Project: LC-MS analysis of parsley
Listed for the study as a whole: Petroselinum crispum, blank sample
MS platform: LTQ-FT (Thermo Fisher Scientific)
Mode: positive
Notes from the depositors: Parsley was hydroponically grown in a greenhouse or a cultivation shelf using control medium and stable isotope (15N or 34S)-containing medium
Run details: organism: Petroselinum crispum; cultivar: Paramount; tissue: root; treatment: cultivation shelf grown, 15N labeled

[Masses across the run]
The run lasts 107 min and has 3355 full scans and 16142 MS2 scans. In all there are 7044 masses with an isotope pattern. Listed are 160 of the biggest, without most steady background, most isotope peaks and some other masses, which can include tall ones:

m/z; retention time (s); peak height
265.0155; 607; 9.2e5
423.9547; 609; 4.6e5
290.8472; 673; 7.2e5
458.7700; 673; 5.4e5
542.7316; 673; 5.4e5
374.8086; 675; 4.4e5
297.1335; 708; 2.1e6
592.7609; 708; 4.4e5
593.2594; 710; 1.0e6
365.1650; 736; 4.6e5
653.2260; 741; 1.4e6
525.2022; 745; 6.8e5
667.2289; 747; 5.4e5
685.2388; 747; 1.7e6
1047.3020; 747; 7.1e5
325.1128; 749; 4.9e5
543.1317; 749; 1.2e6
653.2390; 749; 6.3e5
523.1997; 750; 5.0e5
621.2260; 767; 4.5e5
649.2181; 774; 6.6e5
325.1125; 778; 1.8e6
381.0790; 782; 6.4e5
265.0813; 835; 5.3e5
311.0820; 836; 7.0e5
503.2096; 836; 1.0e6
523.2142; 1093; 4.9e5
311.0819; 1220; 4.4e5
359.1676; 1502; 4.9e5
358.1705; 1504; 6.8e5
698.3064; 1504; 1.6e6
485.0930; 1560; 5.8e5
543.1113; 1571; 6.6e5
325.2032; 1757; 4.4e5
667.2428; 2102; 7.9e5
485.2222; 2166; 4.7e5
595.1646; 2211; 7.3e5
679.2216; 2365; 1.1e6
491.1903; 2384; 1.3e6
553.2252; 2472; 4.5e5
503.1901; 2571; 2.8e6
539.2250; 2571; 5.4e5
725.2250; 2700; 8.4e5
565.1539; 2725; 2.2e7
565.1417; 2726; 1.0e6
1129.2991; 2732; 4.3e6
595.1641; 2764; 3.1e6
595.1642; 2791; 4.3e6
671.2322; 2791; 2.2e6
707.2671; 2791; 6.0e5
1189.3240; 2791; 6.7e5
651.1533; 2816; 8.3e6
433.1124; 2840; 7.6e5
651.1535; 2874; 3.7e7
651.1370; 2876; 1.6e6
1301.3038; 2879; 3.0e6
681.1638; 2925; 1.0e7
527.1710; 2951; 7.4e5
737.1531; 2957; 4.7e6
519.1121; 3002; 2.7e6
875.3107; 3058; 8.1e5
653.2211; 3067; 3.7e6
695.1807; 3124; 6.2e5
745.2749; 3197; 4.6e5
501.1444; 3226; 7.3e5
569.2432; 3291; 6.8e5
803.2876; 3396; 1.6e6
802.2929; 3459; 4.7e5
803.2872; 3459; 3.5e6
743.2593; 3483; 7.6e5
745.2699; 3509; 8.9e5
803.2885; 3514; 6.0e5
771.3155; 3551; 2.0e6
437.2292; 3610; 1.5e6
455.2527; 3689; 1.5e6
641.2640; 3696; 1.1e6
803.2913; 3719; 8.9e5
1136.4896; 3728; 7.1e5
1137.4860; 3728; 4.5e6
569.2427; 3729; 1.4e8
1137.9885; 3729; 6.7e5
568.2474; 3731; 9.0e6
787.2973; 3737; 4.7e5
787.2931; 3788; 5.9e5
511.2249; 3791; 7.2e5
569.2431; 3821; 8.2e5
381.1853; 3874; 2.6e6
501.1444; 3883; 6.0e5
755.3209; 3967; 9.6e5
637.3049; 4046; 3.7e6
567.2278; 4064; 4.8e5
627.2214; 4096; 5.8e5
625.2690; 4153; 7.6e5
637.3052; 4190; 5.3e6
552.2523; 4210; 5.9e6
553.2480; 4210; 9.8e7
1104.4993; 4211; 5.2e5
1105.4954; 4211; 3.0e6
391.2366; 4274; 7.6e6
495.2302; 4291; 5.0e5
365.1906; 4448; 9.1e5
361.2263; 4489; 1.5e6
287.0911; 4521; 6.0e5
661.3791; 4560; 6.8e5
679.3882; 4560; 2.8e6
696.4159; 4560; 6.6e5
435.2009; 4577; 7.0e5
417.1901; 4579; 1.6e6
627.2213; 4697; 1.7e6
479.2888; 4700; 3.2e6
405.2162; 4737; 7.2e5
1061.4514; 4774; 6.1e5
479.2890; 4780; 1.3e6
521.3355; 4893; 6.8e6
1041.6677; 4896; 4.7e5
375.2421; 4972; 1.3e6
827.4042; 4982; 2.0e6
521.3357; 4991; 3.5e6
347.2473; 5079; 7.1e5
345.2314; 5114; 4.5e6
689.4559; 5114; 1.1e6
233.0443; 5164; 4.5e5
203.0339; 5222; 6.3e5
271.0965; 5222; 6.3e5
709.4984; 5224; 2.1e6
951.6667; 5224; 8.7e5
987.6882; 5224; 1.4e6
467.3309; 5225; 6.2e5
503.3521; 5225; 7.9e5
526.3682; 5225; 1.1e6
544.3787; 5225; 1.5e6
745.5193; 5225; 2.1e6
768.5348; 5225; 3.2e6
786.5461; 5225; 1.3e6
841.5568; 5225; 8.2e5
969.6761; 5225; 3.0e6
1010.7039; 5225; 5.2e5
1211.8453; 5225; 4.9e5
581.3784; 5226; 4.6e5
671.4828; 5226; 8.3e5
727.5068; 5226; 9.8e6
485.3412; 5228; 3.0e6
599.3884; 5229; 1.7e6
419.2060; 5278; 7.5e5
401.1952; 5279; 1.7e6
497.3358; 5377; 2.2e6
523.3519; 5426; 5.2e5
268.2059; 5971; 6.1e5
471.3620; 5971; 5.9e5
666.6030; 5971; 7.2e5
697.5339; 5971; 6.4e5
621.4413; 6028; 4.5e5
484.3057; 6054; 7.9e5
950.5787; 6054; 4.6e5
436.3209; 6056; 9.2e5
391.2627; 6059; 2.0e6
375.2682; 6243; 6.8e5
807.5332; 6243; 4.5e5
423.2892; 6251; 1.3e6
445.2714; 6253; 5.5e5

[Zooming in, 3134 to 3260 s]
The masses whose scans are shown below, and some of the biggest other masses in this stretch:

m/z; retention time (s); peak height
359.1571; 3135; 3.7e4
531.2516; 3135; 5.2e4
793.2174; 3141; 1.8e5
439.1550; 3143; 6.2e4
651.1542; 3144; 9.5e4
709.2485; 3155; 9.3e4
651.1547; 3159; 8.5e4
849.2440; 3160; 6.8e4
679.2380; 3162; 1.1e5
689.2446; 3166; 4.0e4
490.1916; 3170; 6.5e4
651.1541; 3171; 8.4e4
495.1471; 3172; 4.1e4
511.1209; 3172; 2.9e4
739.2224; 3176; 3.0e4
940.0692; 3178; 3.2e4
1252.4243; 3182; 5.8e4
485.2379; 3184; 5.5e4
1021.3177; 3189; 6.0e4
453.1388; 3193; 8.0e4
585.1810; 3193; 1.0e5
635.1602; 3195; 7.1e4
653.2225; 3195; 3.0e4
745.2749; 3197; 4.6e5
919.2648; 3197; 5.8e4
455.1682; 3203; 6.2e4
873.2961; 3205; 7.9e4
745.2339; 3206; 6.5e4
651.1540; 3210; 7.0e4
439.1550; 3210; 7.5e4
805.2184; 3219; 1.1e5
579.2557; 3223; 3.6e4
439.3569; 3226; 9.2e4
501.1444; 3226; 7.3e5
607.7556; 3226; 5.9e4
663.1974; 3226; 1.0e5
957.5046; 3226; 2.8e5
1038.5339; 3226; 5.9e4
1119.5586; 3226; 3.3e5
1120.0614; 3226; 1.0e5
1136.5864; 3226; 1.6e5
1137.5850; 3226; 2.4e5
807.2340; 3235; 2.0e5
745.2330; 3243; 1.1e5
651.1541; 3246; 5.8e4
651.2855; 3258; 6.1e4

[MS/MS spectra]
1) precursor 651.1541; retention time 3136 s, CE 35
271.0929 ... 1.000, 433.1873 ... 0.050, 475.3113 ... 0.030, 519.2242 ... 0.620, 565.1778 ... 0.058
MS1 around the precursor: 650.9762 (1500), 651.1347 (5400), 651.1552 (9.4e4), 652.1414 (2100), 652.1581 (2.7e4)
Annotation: The ion is C29H31O17+. A better scan would help confirm this. Some main peaks are unassigned, so the spectrum may be mixed.

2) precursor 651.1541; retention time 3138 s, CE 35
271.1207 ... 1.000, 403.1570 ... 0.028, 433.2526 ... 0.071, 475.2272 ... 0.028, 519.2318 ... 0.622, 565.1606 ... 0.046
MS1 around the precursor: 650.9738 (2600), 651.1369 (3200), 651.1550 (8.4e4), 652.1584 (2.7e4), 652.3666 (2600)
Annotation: The ion is C29H31O17+. A better scan would help confirm this. Some main peaks are unassigned, so the spectrum may be mixed.

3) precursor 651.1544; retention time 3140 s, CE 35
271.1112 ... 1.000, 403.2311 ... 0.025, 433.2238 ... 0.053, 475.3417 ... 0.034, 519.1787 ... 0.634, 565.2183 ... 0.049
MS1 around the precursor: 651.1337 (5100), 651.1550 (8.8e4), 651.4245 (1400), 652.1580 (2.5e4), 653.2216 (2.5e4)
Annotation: The ion is C29H31O17+. A better scan would help confirm this. Estimated probability 0.98.
Peak assignments:
- 271.1112 C20H15O+

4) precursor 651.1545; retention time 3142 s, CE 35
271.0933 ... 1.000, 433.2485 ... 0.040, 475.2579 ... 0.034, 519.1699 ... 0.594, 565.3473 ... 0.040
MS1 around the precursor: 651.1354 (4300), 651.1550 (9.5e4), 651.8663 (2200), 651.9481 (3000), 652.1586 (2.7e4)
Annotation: The ion is C29H31O17+. A better scan would help confirm this. Some main peaks are unassigned, so the spectrum may be mixed.

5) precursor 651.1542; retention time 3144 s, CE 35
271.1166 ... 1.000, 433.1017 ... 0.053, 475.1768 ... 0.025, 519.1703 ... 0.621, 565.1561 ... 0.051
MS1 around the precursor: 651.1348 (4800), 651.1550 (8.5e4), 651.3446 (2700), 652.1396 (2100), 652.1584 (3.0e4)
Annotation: The ion is C29H31O17+. A better scan would help confirm this. Estimated probability 0.98.
Peak assignments:
- 565.1561 C26H29O14+ (C3H2O3 lost)
- 271.1166 C13H19O6+

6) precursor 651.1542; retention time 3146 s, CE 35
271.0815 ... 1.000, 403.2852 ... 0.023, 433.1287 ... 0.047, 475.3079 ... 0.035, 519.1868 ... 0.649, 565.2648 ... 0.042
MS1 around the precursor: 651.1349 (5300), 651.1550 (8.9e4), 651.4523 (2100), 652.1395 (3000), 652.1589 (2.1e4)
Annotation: The ion is C29H31O17+. A better scan would help confirm this. Estimated probability 0.98.
Peak assignments:
- 519.1868 C26H31O11+ (C3O6 lost)
- 433.1287 C25H21O7+
- 271.0815 C12H15O7+

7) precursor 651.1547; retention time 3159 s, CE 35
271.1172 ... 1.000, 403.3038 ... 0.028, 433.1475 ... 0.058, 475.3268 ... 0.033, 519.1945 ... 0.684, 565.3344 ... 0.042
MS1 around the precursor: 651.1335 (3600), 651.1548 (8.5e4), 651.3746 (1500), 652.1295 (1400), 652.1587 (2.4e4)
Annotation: The ion is C29H31O17+. A better scan would help confirm this. Estimated probability 0.98.
Peak assignments:
- 433.1475 C22H25O9+
- 271.1172 C13H19O6+

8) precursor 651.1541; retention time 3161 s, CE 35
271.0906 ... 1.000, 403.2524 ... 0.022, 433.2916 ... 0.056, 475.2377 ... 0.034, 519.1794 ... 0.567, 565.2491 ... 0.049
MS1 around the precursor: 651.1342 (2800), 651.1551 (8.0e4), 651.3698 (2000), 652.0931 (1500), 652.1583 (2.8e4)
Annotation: The ion is C29H31O17+. A better scan would help confirm this. Some main peaks are unassigned, so the spectrum may be mixed.

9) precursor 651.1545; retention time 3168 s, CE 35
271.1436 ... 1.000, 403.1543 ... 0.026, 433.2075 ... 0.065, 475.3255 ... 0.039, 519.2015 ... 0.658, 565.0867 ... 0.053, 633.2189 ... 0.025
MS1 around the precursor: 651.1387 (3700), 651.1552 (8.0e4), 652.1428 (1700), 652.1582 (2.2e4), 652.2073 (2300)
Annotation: Tentative formulas, best first: C21H37N2O17P2+, score 0.09. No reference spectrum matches.

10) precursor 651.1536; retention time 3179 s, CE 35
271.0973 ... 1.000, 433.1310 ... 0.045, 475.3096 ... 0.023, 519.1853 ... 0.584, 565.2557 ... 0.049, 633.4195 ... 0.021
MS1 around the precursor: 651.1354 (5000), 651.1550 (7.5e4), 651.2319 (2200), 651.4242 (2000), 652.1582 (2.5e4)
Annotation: Tentative formulas, best first: C27H32NaO17+, score 0.77. The first would be C27H32O17 as [M+Na]+. If C27H32NaO17+: assigned product ions: 433.1310 C16H26NaO12+, 271.0973 C16H15O4+. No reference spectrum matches.

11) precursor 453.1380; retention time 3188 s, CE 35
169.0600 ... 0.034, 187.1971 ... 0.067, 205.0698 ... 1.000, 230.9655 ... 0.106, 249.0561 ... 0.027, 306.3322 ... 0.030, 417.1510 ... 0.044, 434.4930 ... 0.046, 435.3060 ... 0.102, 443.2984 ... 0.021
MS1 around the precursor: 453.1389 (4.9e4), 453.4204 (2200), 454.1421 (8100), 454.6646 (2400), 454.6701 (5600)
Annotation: Tentative formulas, best first: C15H26N4O10P+, score 0.55. The first would be C15H25N4O10P as [M+H]+. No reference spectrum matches.

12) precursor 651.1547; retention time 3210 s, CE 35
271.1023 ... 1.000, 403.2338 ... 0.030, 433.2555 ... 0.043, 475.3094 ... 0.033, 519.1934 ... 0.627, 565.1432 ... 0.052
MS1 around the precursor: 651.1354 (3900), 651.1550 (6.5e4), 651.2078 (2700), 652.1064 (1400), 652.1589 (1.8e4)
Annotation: Tentative formulas, best first: C21H37N2O17P2+, score 0.11. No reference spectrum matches.

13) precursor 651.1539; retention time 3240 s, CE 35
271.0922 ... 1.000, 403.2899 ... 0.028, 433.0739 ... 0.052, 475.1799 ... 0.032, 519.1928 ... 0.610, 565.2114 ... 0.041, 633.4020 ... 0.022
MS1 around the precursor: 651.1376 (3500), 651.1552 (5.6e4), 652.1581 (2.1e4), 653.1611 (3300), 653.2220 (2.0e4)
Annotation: Tentative formulas, best first: C23H32N4O16P+, score 0.15. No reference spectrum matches.

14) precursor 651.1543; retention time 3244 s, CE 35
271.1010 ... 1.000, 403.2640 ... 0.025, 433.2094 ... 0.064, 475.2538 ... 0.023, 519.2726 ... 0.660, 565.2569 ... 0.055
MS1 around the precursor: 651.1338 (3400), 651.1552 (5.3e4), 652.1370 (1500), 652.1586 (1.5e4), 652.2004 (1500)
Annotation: The ion is C29H31O17+. A better scan would help confirm this.

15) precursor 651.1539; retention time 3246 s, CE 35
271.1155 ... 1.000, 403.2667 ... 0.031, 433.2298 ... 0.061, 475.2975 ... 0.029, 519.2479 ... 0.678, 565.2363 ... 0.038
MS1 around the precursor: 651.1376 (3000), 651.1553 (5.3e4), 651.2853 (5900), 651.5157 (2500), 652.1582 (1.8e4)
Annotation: The ion is C29H31O17+. A better scan would help confirm this.

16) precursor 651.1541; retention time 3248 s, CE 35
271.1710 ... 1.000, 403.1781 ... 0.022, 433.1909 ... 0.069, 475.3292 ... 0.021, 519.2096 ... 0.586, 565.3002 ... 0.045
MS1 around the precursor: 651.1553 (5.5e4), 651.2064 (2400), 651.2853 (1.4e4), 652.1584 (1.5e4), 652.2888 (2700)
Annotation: The ion is C29H31O17+. A better scan would help confirm this.

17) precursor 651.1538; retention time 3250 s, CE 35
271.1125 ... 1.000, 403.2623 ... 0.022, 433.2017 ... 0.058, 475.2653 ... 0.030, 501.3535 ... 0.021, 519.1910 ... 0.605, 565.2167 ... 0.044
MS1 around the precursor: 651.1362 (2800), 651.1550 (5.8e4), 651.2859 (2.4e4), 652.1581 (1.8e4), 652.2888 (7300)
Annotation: The ion is C29H31O17+. A better scan would help confirm this. Estimated probability 0.97.
Peak assignments:
- 271.1125 C20H15O+

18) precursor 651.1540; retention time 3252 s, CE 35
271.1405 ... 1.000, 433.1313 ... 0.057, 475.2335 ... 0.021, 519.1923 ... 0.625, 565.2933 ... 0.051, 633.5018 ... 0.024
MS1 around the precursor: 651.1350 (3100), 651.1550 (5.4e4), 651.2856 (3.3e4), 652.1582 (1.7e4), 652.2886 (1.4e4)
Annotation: The ion is C29H31O17+. A better scan would help confirm this.

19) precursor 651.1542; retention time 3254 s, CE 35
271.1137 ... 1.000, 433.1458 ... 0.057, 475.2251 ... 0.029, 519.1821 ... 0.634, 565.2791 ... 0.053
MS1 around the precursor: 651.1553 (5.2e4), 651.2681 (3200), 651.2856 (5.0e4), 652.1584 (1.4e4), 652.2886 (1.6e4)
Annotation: The ion is C29H31O17+. A better scan would help confirm this. The spectrum may be mixed.

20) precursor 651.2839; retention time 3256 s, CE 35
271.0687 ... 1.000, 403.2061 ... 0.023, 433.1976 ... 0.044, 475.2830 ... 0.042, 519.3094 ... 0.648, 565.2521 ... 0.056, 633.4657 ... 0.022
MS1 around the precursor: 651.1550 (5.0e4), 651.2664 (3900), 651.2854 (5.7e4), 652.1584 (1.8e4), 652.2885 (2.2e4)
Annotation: Tentative formulas, best first: C37H42F3N2O3S+, score 0.34. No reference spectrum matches. The spectrum may be mixed.

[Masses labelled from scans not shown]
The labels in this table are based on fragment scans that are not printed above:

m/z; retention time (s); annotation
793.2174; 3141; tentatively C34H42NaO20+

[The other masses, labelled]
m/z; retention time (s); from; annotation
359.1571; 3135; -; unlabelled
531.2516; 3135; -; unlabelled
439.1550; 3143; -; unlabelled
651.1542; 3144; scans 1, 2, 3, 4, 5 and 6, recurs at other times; probably C29H31O17+ (the spectrum may be mixed) (perhaps background, or a peak's tail)
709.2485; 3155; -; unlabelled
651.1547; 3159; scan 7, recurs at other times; probably C29H31O17+ (perhaps background, or a peak's tail)
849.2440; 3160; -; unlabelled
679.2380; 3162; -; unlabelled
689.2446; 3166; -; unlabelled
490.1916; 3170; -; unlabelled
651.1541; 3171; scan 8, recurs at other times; probably C29H31O17+ (the spectrum may be mixed) (perhaps background, or a peak's tail)
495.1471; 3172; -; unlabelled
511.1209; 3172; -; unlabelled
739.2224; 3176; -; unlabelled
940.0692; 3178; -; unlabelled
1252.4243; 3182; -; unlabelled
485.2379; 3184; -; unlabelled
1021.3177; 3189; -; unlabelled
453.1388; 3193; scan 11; unlabelled
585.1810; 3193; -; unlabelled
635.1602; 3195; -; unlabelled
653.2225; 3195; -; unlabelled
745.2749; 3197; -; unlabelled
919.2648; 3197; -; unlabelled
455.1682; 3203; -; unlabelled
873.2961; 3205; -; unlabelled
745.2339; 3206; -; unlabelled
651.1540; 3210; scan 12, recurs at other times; unlabelled (perhaps background, or a peak's tail)
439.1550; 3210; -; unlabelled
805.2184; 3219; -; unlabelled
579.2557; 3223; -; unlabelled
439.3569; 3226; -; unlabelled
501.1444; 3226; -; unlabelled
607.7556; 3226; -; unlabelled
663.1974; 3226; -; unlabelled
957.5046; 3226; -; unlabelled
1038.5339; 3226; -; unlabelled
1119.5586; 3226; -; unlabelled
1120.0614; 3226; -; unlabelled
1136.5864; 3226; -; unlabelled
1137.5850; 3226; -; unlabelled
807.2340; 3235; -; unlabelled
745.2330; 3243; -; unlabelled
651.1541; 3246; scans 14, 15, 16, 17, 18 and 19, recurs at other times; probably C29H31O17+ (perhaps background, or a peak's tail)
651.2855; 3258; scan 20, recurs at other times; unlabelled (perhaps background, or a peak's tail)